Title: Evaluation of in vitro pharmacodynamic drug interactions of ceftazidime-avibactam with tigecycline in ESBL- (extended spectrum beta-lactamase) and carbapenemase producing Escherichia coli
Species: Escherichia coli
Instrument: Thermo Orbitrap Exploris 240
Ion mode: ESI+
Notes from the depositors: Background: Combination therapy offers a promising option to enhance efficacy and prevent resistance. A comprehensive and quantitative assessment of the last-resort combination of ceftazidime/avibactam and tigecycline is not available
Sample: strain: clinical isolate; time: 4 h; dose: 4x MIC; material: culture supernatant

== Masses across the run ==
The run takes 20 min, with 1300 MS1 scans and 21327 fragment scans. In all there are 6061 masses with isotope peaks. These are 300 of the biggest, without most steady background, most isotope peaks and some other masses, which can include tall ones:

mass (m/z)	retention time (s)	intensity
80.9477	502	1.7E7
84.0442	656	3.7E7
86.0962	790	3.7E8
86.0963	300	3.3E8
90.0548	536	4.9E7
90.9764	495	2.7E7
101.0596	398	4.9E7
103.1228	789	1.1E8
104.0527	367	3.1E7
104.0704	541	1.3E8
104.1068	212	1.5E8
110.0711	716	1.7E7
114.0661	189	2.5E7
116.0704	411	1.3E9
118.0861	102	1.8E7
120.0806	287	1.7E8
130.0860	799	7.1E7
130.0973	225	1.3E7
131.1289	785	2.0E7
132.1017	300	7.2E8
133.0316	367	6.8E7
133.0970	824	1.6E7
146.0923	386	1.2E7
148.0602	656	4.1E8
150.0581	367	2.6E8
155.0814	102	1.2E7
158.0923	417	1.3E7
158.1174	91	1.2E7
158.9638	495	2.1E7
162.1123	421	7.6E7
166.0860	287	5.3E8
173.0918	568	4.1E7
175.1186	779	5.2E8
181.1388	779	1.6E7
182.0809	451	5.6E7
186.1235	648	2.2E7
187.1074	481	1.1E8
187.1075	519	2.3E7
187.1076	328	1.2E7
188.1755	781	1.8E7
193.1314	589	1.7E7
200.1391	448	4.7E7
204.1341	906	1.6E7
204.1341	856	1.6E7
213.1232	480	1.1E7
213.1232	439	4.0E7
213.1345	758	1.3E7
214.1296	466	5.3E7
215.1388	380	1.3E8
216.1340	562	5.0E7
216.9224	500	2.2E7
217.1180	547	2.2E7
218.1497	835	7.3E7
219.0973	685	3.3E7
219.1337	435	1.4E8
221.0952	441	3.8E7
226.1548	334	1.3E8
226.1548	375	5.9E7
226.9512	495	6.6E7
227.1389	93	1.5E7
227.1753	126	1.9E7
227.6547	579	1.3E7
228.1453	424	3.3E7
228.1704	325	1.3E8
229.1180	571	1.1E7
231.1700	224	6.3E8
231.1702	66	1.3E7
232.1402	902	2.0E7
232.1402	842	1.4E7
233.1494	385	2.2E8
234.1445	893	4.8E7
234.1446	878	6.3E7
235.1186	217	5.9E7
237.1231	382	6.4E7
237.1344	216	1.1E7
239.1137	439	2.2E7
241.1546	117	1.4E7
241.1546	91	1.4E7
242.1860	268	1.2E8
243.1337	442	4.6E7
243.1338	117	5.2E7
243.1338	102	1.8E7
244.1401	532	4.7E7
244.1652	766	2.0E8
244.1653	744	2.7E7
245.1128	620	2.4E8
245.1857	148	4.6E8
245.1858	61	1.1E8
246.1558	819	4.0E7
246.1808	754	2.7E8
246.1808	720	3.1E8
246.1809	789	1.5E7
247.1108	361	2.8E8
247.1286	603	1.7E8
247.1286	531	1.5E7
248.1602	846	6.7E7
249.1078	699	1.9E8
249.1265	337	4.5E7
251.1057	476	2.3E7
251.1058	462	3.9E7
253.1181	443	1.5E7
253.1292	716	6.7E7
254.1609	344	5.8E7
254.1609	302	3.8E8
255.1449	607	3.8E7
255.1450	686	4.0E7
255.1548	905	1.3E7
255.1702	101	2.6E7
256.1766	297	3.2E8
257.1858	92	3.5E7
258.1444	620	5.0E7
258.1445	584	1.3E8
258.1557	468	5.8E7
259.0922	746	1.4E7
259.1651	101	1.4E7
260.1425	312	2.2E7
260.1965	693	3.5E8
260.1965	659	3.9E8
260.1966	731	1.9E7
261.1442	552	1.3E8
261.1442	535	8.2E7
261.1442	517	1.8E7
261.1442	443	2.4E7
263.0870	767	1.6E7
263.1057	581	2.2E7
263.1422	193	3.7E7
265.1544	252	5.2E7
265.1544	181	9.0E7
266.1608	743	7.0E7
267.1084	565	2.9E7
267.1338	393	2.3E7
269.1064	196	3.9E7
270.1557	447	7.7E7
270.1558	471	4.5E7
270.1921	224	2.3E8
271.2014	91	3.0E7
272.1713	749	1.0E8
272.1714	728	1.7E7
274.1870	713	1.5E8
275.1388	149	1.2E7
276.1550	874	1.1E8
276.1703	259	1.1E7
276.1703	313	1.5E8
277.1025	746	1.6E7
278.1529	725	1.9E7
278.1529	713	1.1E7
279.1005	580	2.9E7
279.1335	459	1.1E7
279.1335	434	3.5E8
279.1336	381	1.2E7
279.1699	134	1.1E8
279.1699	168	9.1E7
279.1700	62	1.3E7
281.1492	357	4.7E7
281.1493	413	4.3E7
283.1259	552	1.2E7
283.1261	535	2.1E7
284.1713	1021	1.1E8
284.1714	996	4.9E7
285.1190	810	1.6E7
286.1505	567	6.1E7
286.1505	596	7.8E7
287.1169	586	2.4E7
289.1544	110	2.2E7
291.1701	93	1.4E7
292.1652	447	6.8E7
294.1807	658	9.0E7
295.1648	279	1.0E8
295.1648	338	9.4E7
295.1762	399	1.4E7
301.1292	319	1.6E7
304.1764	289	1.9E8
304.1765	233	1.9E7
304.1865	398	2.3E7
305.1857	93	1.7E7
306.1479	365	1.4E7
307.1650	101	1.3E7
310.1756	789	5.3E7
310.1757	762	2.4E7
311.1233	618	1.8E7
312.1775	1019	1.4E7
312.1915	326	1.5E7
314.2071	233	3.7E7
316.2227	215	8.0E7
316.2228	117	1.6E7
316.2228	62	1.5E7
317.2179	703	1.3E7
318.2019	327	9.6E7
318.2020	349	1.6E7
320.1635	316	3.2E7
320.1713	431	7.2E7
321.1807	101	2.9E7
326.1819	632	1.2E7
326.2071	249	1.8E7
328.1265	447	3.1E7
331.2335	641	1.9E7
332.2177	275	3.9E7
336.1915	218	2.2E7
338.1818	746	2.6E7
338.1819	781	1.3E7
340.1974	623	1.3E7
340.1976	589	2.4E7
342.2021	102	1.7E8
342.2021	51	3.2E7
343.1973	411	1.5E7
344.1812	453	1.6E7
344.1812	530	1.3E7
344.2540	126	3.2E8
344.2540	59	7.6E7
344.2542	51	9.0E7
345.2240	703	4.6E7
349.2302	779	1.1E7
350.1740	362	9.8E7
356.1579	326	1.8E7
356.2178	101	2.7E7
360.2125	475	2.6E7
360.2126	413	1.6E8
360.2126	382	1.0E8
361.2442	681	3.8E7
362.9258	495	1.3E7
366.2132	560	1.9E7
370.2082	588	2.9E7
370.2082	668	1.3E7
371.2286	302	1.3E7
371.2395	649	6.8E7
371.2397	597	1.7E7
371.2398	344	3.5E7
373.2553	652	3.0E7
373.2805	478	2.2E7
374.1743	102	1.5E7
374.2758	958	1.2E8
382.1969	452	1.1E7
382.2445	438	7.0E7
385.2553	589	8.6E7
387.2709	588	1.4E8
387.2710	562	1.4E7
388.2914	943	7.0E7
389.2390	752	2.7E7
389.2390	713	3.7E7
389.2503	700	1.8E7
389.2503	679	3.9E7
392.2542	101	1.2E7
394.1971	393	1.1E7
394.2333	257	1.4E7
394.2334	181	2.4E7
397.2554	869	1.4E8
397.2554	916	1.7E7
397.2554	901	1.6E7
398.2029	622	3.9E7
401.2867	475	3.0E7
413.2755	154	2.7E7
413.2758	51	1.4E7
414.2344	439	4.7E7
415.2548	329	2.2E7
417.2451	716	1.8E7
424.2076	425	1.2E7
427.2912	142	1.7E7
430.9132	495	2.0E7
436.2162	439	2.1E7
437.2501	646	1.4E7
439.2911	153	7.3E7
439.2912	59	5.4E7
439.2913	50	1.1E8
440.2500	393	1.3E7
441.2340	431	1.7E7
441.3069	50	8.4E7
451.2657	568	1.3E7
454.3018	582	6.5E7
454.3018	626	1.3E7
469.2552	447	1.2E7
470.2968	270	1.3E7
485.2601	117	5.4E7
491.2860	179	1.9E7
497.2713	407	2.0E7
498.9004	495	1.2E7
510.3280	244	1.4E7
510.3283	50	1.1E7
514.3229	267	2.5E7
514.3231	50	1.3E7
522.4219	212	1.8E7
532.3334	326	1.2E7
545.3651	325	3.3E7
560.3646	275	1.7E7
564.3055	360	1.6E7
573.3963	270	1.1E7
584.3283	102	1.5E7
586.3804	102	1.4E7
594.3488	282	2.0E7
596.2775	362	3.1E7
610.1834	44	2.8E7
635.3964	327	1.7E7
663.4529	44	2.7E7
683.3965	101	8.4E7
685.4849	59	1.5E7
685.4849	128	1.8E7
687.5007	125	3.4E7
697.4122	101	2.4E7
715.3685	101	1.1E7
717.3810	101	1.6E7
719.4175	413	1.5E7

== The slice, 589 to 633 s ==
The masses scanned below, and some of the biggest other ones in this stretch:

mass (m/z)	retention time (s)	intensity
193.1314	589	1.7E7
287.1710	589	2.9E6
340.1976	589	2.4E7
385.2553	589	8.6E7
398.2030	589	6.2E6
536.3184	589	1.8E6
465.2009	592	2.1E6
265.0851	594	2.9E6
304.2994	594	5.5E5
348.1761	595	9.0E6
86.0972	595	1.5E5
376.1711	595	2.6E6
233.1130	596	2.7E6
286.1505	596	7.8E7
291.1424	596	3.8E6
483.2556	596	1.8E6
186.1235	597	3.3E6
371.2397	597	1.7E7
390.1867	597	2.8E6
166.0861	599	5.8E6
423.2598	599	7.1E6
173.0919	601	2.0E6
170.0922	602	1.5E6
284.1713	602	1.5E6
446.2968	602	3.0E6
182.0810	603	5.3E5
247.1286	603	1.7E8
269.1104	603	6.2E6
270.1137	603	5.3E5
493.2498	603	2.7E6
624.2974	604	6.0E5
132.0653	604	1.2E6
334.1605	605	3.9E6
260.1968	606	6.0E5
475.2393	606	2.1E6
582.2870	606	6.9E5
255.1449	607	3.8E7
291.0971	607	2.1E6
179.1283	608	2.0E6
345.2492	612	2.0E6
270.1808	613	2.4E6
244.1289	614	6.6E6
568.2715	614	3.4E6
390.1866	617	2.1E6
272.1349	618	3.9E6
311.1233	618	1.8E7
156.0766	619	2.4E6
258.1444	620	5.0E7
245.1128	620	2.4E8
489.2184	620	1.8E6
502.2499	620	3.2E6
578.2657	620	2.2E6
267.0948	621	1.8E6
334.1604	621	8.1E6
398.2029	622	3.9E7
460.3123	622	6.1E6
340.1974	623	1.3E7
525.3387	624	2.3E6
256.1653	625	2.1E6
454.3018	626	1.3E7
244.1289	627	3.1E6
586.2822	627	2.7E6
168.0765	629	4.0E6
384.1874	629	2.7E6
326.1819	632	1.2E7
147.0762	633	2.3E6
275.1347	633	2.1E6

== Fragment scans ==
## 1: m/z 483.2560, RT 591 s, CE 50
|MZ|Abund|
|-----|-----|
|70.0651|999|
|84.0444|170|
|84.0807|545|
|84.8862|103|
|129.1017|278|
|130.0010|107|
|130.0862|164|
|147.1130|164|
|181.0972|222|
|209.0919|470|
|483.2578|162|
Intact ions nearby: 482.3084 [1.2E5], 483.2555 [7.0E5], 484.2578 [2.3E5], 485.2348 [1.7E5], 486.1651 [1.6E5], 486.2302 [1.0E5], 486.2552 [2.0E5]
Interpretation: The ion is C21H35N6O7+. Class: Polypeptides.
Annotated peaks:
m/z 70.0651 C4H8N+
m/z 84.0444 C4H6NO+
m/z 84.0807 C5H10N+
m/z 129.1017 C6H13N2O+
m/z 130.0010 C3H2N2O4+•
m/z 130.0862 C6H12NO2+
m/z 147.1130 C6H15N2O2+
m/z 181.0972 C9H13N2O2+
m/z 209.0919 C10H13N2O3+
m/z 483.2578 C21H35N6O7+ precursor

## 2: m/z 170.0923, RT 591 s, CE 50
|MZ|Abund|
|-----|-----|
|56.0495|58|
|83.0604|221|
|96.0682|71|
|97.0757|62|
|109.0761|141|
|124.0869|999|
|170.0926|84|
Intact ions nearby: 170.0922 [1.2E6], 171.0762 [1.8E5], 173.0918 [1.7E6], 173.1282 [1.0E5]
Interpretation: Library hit: 1-Methyl-L-histidine; C7H11N3O2; [M+H]+; Cn1cnc(CC(N)C(=O)O)c1. The spectrum does not separate it from alpha-Methylhistidine (CC(N)(Cc1c[nH]cn1)C(=O)O). Compound class: Carboxylic acids and derivatives.
Annotated peaks:
m/z 56.0495 C3H6N+
m/z 83.0604 C4H7N2+
m/z 97.0757 C5H9N2+
m/z 109.0761 C6H9N2+
m/z 124.0869 C6H10N3+
m/z 170.0926 C7H12N3O2+ precursor

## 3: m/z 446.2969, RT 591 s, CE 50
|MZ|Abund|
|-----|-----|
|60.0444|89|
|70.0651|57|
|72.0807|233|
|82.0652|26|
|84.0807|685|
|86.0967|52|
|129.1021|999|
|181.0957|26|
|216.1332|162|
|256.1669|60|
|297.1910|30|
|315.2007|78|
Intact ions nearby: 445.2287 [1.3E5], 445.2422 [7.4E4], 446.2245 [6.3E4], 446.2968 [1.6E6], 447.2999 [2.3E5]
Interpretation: C20H40N5O6+; most likely C20H39N5O6 as [M+H]+. No structure assigned.
Annotated peaks:
m/z 60.0444 C2H6NO+
m/z 70.0651 C4H8N+
m/z 72.0807 C4H10N+
m/z 84.0807 C5H10N+
m/z 86.0967 C5H12N+
m/z 129.1021 C6H13N2O+
m/z 216.1332 C9H18N3O3+

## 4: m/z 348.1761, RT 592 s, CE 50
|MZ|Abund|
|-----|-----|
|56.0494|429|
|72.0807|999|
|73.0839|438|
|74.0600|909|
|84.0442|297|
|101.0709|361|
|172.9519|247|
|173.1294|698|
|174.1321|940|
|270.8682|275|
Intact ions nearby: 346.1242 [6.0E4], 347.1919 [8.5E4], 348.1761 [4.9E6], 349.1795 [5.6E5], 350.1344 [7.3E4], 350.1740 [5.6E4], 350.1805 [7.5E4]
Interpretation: C14H26N3O7+; most likely C14H25N3O7 as [M+H]+. No structure assigned.
Structure candidates for C14H25N3O7 [M+H]+, most likely first:
Thr-Glu-Val, CC(C)C(NC(=O)C(CCC(=O)O)NC(=O)C(N)C(C)O)C(=O)O 41%
Thr-Val-Glu, CC(C)C(NC(=O)C(N)C(C)O)C(=O)NC(CCC(=O)O)C(=O)O 5%
Val-Thr-Glu, CC(C)C(N)C(=O)NC(C(=O)NC(CCC(=O)O)C(=O)O)C(C)O 5%
none of these 49%
Annotated peaks:
m/z 56.0494 C3H6N+
m/z 72.0807 C4H10N+
m/z 74.0600 C3H8NO+
m/z 84.0442 C4H6NO+
m/z 101.0709 C4H9N2O+

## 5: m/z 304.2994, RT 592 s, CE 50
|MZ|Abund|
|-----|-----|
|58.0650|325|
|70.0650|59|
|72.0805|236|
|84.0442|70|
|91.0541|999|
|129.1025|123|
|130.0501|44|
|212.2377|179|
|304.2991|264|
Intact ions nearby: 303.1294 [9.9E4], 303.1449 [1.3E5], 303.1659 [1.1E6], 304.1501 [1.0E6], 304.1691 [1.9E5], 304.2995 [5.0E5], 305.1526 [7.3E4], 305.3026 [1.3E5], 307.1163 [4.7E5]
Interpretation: Benzododecinium, CCCCCCCCCCCC[N+](C)(C)Cc1ccccc1 or a close isomer (C21H38N, [M]+). Class: Benzene and substituted derivatives.
Annotated peaks:
m/z 58.0650 C3H8N+
m/z 70.0650 C4H8N+
m/z 72.0805 C4H10N+
m/z 91.0541 C7H7+
m/z 212.2377 C14H30N+
m/z 304.2991 C21H38N+ precursor

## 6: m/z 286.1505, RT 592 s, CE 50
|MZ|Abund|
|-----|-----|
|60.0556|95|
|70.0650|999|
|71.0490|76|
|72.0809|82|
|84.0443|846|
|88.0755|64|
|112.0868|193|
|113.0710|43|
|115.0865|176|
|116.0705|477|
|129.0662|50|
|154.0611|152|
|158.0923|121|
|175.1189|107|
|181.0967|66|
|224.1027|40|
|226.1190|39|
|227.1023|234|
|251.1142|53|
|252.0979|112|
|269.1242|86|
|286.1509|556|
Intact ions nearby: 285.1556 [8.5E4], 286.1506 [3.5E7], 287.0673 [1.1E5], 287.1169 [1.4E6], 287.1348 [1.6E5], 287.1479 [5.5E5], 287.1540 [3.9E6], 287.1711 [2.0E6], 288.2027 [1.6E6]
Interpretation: The ion is C11H20N5O4+. Class: Carboxylic acids and derivatives.
Annotated peaks:
m/z 70.0650 C4H8N+
m/z 71.0490 C4H7O+
m/z 72.0809 C4H10N+
m/z 84.0443 C4H6NO+
m/z 88.0755 C4H10NO+
m/z 112.0868 C5H10N3+
m/z 113.0710 C5H9N2O+
m/z 115.0865 C5H11N2O+
m/z 116.0705 C5H10NO2+
m/z 129.0662 C5H9N2O2+
m/z 154.0611 C6H8N3O2+
m/z 158.0923 C6H12N3O2+
m/z 175.1189 C6H15N4O2+
m/z 181.0967 C9H13N2O2+
m/z 224.1027 C10H14N3O3+
m/z 227.1023 C10H15N2O4+
m/z 251.1142 C11H15N4O3+
m/z 269.1242 C11H17N4O4+
m/z 286.1509 C11H20N5O4+ precursor

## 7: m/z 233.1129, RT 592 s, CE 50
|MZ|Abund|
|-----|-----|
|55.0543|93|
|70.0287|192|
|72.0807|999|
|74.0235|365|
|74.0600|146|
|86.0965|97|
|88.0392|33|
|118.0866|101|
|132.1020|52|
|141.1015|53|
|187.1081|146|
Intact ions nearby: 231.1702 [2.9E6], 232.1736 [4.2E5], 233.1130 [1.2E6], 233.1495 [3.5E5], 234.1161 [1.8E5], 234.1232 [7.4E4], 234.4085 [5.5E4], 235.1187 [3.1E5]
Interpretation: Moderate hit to Aspartyl-Valine, CC(C)C(NC(=O)C(N)CC(=O)O)C(=O)O; C9H16N2O5 as [M+H]+. The formula is firmer than the structure. Belongs to Organic acids and derivatives > Carboxylic acids and derivatives.
Annotated peaks:
m/z 70.0287 C3H4NO+
m/z 72.0807 C4H10N+
m/z 74.0235 C2H4NO2+
m/z 118.0866 C5H12NO2+
m/z 141.1015 C7H13N2O+
m/z 187.1081 C8H15N2O3+

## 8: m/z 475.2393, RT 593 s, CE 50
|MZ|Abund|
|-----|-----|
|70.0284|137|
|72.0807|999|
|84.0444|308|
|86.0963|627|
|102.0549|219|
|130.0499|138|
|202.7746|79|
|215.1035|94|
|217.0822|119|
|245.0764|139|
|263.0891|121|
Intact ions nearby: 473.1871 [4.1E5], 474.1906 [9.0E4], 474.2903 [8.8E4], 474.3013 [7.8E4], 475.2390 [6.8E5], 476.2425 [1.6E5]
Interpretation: C20H35N4O9+; most likely C20H34N4O9 as [M+H]+. No structure assigned. Class: Polypeptides.
Annotated peaks:
m/z 70.0284 C3H4NO+
m/z 72.0807 C4H10N+
m/z 84.0444 C4H6NO+
m/z 86.0963 C5H12N+
m/z 102.0549 C4H8NO2+
m/z 130.0499 C5H8NO3+
m/z 215.1035 C9H15N2O4+
m/z 217.0822 C8H13N2O5+
m/z 245.0764 C9H13N2O6+

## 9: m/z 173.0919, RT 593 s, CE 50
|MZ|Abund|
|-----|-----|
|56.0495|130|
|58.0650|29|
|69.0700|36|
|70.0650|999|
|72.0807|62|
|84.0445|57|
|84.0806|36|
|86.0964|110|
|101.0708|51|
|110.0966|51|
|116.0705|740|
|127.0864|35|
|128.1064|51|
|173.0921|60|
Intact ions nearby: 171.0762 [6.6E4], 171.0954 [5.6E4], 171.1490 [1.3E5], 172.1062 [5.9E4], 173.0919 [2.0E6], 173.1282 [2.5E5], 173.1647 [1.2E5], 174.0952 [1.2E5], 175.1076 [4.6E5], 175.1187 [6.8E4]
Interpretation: Glycyl-L-proline, NCC(=O)N1CCCC1C(=O)O or a close isomer (C7H12N2O3, [M+H]+). Class: Carboxylic acids and derivatives.
Annotated peaks:
m/z 56.0495 C3H6N+
m/z 70.0650 C4H8N+
m/z 72.0807 C4H10N+
m/z 84.0445 C4H6NO+
m/z 86.0964 C5H12N+
m/z 101.0708 C4H9N2O+
m/z 116.0705 C5H10NO2+
m/z 173.0921 C7H13N2O3+ precursor

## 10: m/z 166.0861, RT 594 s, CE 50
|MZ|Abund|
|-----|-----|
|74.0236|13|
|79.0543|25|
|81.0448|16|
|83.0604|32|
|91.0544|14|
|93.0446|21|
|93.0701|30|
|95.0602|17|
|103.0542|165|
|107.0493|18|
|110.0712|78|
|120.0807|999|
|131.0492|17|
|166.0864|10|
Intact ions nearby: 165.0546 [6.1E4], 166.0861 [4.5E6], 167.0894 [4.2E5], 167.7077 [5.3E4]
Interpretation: C9H12NO2+; most likely C9H11NO2 as [M+H]+. No structure assigned. Class: Carboxylic acids and derivatives.
Structure candidates for C9H11NO2 [M+H]+, most likely first:
Phenylalanine, NC(Cc1ccccc1)C(=O)O 37%
none of these 63%
Annotated peaks:
m/z 103.0542 C8H7+
m/z 120.0807 C8H10N+
m/z 166.0864 C9H12NO2+ precursor

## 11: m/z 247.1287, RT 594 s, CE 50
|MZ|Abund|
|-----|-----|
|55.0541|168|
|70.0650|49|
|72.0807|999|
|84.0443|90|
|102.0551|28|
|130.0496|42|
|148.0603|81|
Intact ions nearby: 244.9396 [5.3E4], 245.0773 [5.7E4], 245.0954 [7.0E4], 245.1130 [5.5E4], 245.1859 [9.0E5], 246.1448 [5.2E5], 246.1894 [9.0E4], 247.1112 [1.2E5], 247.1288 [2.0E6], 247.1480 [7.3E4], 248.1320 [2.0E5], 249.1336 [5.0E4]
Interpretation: The ion is C10H19N2O5+. Class: Carboxylic acids and derivatives. Possibly formed in the source.
Annotated peaks:
m/z 55.0541 C4H7+
m/z 70.0650 C4H8N+
m/z 72.0807 C4H10N+
m/z 84.0443 C4H6NO+
m/z 130.0496 C5H8NO3+
m/z 148.0603 C5H10NO4+

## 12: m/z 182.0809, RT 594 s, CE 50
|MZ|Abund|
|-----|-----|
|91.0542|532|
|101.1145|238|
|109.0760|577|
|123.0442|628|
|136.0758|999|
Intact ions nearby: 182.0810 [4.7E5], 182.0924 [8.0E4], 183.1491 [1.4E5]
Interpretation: C9H12NO3+; most likely C9H11NO3 as [M+H]+. No structure assigned.
Structure candidates for C9H11NO3 [M+H]+, most likely first:
3-Hydroxyphenylalanine, NC(Cc1cccc(O)c1)C(=O)O 37%
Tyrosine, NC(Cc1ccc(O)cc1)C(=O)O 9%
none of these 54%
Annotated peaks:
m/z 91.0542 C7H7+
m/z 123.0442 C7H7O2+
m/z 136.0758 C8H10NO+

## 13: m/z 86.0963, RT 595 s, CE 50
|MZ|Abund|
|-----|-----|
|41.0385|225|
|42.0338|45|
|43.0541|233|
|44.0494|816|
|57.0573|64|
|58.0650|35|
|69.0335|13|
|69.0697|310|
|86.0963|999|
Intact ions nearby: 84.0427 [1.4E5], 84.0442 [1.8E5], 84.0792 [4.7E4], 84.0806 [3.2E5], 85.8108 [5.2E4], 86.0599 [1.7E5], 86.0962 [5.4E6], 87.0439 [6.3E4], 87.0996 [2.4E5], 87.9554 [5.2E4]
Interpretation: The ion is C5H12N+.
Annotated peaks:
m/z 41.0385 C3H5+
m/z 42.0338 C2H4N+
m/z 43.0541 C3H7+
m/z 44.0494 C2H6N+
m/z 58.0650 C3H8N+
m/z 69.0697 C5H9+
m/z 86.0963 C5H12N+ precursor

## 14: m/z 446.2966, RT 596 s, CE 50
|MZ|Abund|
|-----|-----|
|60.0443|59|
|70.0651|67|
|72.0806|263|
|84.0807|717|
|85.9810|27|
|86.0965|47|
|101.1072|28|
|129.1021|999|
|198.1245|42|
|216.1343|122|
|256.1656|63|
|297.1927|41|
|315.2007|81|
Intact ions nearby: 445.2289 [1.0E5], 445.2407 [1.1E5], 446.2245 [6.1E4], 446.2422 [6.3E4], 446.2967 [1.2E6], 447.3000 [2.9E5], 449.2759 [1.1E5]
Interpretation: C20H40N5O6+; most likely C20H39N5O6 as [M+H]+. No structure assigned.
Annotated peaks:
m/z 60.0443 C2H6NO+
m/z 70.0651 C4H8N+
m/z 72.0806 C4H10N+
m/z 84.0807 C5H10N+
m/z 86.0965 C5H12N+
m/z 129.1021 C6H13N2O+
m/z 198.1245 C9H16N3O2+
m/z 216.1343 C9H18N3O3+
m/z 256.1656 C12H22N3O3+
m/z 297.1927 C14H25N4O3+

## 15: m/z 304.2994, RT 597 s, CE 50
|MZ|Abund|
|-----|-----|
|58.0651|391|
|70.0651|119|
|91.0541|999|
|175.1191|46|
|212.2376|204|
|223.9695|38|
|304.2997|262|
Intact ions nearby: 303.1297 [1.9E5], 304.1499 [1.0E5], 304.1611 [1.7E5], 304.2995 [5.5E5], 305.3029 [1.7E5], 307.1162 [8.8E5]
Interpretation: Benzododecinium, CCCCCCCCCCCC[N+](C)(C)Cc1ccccc1 or a close isomer (C21H38N, [M]+). Class: Benzene and substituted derivatives.
Annotated peaks:
m/z 58.0651 C3H8N+
m/z 70.0651 C4H8N+
m/z 91.0541 C7H7+
m/z 212.2376 C14H30N+
m/z 304.2997 C21H38N+ precursor

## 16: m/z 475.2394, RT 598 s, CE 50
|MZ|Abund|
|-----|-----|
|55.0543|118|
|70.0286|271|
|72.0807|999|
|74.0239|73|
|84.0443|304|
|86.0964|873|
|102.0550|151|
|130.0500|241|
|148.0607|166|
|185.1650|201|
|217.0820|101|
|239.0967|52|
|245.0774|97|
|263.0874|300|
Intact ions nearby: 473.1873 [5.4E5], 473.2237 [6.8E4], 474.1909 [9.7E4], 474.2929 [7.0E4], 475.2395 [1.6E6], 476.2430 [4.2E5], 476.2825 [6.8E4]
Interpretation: C20H35N4O9+; most likely C20H34N4O9 as [M+H]+. No structure assigned. Class: Polypeptides.
Annotated peaks:
m/z 55.0543 C4H7+
m/z 70.0286 C3H4NO+
m/z 72.0807 C4H10N+
m/z 74.0239 C2H4NO2+
m/z 84.0443 C4H6NO+
m/z 86.0964 C5H12N+
m/z 102.0550 C4H8NO2+
m/z 130.0500 C5H8NO3+
m/z 148.0607 C5H10NO4+
m/z 185.1650 C10H21N2O+
m/z 217.0820 C8H13N2O5+
m/z 245.0774 C9H13N2O6+
m/z 263.0874 C9H15N2O7+

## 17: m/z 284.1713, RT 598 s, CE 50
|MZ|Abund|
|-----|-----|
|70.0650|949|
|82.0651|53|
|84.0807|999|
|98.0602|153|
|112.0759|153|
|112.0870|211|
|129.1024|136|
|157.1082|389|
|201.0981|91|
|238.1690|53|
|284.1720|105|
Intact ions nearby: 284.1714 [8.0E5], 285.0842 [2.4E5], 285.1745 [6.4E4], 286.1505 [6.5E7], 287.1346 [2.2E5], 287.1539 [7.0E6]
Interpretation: The ion is C12H22N5O3+. Class: Carboxylic acids and derivatives.
Annotated peaks:
m/z 70.0650 C4H8N+
m/z 82.0651 C5H8N+
m/z 84.0807 C5H10N+
m/z 98.0602 C5H8NO+
m/z 112.0759 C6H10NO+
m/z 112.0870 C5H10N3+
m/z 129.1024 C6H13N2O+
m/z 157.1082 C6H13N4O+
m/z 201.0981 C7H13N4O3+
m/z 284.1720 C12H22N5O3+ precursor

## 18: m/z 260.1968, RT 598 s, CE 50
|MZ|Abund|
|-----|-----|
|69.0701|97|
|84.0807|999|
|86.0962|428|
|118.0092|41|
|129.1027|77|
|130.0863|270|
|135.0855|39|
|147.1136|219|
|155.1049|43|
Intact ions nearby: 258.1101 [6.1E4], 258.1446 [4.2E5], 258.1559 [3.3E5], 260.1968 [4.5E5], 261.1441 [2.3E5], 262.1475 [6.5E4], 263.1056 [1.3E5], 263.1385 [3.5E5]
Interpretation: The ion is C12H26N3O3+. Class: Carboxylic acids and derivatives.
Annotated peaks:
m/z 69.0701 C5H9+
m/z 84.0807 C5H10N+
m/z 86.0962 C5H12N+
m/z 129.1027 C6H13N2O+
m/z 130.0863 C6H12NO2+
m/z 147.1136 C6H15N2O2+

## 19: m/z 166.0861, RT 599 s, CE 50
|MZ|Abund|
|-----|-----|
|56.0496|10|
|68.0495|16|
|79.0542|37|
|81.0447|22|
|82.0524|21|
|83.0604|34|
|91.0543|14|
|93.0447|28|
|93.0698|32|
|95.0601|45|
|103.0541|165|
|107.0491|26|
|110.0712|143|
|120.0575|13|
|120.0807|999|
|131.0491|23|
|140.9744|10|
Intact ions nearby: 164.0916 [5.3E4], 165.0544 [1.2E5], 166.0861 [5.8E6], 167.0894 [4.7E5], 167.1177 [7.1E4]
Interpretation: C9H12NO2+; most likely C9H11NO2 as [M+H]+. No structure assigned. Class: Carboxylic acids and derivatives.
Structure candidates for C9H11NO2 [M+H]+, most likely first:
Phenylalanine, NC(Cc1ccccc1)C(=O)O 37%
none of these 63%
Annotated peaks:
m/z 103.0541 C8H7+
m/z 120.0807 C8H10N+

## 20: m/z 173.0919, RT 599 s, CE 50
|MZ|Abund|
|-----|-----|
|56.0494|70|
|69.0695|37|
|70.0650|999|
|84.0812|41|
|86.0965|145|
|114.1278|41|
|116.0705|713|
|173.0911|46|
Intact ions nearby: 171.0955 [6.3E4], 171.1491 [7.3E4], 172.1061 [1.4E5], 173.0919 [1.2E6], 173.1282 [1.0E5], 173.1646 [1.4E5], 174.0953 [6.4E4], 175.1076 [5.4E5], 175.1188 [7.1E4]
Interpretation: Glycyl-L-proline, NCC(=O)N1CCCC1C(=O)O or a close isomer (C7H12N2O3, [M+H]+). Class: Carboxylic acids and derivatives.
Annotated peaks:
m/z 56.0494 C3H6N+
m/z 70.0650 C4H8N+
m/z 84.0812 C5H10N+
m/z 86.0965 C5H12N+
m/z 116.0705 C5H10NO2+
m/z 173.0911 C7H13N2O3+ precursor

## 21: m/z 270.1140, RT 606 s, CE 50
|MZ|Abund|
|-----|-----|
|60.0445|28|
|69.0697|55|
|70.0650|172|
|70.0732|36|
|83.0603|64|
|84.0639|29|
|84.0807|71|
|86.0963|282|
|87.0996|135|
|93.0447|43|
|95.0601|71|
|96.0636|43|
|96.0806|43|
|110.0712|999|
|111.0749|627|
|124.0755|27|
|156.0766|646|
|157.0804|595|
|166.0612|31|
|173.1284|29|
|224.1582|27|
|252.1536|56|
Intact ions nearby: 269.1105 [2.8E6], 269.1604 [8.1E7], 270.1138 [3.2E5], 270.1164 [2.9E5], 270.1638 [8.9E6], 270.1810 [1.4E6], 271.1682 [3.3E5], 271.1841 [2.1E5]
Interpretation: Small ions: 86.0963 C5H12N+, 84.0807 C5H10N+, 70.0650 C4H8N+, 69.0697 C5H9+. The spectrum may be mixed.

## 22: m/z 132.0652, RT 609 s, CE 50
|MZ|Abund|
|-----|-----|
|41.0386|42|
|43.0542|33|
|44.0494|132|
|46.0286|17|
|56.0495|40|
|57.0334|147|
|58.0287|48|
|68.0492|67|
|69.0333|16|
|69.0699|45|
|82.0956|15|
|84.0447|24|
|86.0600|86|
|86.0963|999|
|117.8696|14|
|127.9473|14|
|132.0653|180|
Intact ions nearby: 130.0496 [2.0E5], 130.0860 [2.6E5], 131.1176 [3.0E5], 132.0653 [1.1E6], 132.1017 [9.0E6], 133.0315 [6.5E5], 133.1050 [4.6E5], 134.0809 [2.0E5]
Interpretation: The ion is C5H10NO3+. Some main peaks are unassigned, so the spectrum may be mixed. The spectrum may be mixed.

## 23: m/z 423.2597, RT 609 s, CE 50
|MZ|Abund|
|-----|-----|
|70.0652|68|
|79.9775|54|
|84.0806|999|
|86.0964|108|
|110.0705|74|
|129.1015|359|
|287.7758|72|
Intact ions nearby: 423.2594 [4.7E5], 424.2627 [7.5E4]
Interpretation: [M+H]+ of C21H34N4O5; a weak lead is Lys-Leu-Tyr, CC(C)CC(NC(=O)C(N)CCCCN)C(=O)NC(Cc1ccc(O)cc1)C(=O)O or something close to it.
Annotated peaks:
m/z 70.0652 C4H8N+
m/z 84.0806 C5H10N+
m/z 86.0964 C5H12N+
m/z 110.0705 C5H8N3+
m/z 129.1015 C6H13N2O+

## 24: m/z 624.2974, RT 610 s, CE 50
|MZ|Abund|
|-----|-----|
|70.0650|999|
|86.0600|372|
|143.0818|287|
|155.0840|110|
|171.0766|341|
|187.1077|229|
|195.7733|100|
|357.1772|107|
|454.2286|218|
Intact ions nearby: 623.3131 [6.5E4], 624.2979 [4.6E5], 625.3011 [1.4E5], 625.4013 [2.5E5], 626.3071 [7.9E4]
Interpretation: C27H42N7O10+; most likely C27H41N7O10 as [M+H]+. No structure assigned.
Annotated peaks:
m/z 70.0650 C4H8N+
m/z 86.0600 C4H8NO+
m/z 143.0818 C6H11N2O2+
m/z 171.0766 C7H11N2O3+
m/z 187.1077 C8H15N2O3+
m/z 357.1772 C15H25N4O6+
m/z 454.2286 C20H32N5O7+

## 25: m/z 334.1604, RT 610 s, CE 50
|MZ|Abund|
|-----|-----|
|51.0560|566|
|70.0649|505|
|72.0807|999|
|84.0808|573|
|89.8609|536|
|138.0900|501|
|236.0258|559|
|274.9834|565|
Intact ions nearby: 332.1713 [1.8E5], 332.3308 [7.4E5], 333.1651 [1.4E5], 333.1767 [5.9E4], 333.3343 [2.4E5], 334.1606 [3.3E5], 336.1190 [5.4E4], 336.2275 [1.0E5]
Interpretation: The ion is C13H24N3O7+. This scan alone may not settle the call.

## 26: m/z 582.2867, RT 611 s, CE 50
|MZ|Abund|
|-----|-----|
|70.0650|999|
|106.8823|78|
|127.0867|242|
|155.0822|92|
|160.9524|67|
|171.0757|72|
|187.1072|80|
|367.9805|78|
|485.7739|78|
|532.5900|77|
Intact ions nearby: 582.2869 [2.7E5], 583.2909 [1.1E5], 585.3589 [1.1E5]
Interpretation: Tentative composition C25H40N7O9+.
Annotated peaks:
m/z 70.0650 C4H8N+
m/z 127.0867 C6H11N2O+
m/z 155.0822 C7H11N2O2+
m/z 171.0757 C7H11N2O3+
m/z 187.1072 C8H15N2O3+

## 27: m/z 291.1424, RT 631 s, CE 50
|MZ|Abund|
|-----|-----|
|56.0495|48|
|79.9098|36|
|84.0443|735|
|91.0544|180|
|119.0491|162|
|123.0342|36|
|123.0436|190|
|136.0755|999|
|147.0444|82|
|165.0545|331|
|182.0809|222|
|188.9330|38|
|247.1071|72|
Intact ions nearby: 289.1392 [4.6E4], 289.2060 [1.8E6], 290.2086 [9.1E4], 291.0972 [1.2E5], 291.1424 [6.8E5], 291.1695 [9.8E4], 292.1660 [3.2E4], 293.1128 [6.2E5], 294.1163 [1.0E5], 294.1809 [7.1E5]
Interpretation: C12H20N4NaO3+; most likely C12H20N4O3 as [M+Na]+. No structure assigned. Class: Carboxylic acids and derivatives. This scan alone may not settle the call.
Structure candidates for C12H20N4O3 [M+Na]+, most likely first:
Histidinyl-Leucine, CC(C)CC(NC(=O)C(N)Cc1c[nH]cn1)C(=O)O 8%
Histidinyl-Isoleucine, CCC(C)C(NC(=O)C(N)Cc1c[nH]cn1)C(=O)O 4%
none of these 88%
Annotated peaks:
m/z 56.0495 C3H6N+
m/z 84.0443 C4H6NO+
m/z 91.0544 C7H7+
m/z 119.0491 C8H7O+
m/z 123.0436 C7H7O2+
m/z 136.0755 C8H10NO+
m/z 147.0444 C9H7O2+
m/z 165.0545 C9H9O3+
m/z 182.0809 C9H12NO3+

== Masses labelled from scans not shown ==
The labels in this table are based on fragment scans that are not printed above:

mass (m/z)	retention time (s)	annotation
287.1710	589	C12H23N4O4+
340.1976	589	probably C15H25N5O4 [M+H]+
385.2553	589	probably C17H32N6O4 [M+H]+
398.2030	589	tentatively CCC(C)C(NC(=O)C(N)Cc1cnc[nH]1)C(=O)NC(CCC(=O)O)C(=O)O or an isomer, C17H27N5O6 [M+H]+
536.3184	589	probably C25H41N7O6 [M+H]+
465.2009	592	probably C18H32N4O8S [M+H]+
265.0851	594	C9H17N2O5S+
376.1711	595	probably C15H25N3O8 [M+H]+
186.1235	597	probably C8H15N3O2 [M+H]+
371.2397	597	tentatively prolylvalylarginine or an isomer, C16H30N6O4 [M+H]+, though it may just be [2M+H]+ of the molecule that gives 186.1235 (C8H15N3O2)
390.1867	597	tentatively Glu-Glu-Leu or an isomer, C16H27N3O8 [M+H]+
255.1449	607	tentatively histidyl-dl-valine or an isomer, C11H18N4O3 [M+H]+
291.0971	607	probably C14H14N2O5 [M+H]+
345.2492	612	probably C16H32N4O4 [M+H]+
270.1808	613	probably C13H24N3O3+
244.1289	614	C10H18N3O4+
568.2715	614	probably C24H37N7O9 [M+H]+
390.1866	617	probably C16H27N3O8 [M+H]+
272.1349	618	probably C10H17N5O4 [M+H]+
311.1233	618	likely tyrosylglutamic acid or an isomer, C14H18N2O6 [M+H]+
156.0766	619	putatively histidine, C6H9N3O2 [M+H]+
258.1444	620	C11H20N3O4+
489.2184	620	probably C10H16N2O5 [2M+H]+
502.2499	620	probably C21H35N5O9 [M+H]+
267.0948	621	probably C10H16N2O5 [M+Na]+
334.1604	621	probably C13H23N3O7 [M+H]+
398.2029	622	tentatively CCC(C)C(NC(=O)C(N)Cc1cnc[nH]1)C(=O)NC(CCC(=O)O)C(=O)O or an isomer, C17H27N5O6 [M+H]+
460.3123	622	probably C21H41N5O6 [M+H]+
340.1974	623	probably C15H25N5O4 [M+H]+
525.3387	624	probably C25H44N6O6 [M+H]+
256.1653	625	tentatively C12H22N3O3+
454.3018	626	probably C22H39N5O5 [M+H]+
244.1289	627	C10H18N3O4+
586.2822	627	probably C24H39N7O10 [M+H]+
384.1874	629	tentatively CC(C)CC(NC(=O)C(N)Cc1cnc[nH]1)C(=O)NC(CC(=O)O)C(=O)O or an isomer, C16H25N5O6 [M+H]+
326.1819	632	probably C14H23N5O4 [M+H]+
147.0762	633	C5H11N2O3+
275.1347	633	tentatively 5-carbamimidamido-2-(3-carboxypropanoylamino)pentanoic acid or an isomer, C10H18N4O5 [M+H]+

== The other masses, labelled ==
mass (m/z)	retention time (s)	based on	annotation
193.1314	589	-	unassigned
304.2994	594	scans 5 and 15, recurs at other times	Benzododecinium or an isomer, C21H38N [M]+, usually a lab contaminant (perhaps background, or a peak's tail)
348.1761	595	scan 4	probably C14H25N3O7 [M+H]+
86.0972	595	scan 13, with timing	C5H12N+, probably an in-source fragment of the molecule that gives 423.2598 (tentatively Lys-Leu-Tyr or an isomer)
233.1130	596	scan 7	tentatively Aspartyl-Valine or an isomer, C9H16N2O5 [M+H]+
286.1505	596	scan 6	C11H20N5O4+
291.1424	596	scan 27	probably C12H20N4O3 [M+Na]+
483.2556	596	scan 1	C21H35N6O7+
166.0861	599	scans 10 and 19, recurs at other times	probably C9H11NO2 [M+H]+ (perhaps background, or a peak's tail)
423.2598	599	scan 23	tentatively Lys-Leu-Tyr or an isomer, C21H34N4O5 [M+H]+
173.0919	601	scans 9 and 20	Glycyl-L-proline or an isomer, C7H12N2O3 [M+H]+
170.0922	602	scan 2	putatively 1-Methyl-L-histidine or an isomer, C7H11N3O2 [M+H]+
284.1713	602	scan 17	C12H22N5O3+
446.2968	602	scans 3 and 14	probably C20H39N5O6 [M+H]+
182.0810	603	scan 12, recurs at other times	probably C9H11NO3 [M+H]+ (perhaps background, or a peak's tail)
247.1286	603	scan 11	C10H19N2O5+, which with 269.1104 and 493.2498 fits [M+H]+ of C10H18N2O5
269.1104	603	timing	probably [M+Na]+ of the molecule that gives 247.1286 (C10H18N2O5)
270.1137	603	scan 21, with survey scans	probably an isotope peak of 269.1104
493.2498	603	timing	probably [2M+H]+ of the molecule that gives 247.1286 (C10H18N2O5)
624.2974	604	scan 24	probably C27H41N7O10 [M+H]+
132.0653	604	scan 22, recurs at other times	probably C5H10NO3+ (the spectrum may be mixed) (perhaps background, or a peak's tail)
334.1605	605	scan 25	probably C13H24N3O7+
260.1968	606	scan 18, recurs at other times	C12H26N3O3+ (perhaps background, or a peak's tail)
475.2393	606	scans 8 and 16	probably C20H34N4O9 [M+H]+
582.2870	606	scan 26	tentatively C25H40N7O9+
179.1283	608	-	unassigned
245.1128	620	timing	probably [M+H]+ of the molecule that gives 267.0948 (C10H16N2O5)
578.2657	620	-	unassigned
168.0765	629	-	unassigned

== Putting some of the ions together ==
- At 599 s, 2 masses probably come from one molecule, tentatively Lys-Leu-Tyr or an isomer (C21H34N4O5): 423.2598 [M+H]+ and 86.0972 fragment.
- At 603 s, 3 masses probably come from one molecule, C10H18N2O5: 247.1286 [M+H]+, 269.1104 [M+Na]+ and 493.2498 [2M+H]+.
- At 621 s, 2 masses probably come from one molecule, C10H16N2O5: 267.0948 [M+Na]+ and 245.1128 [M+H]+.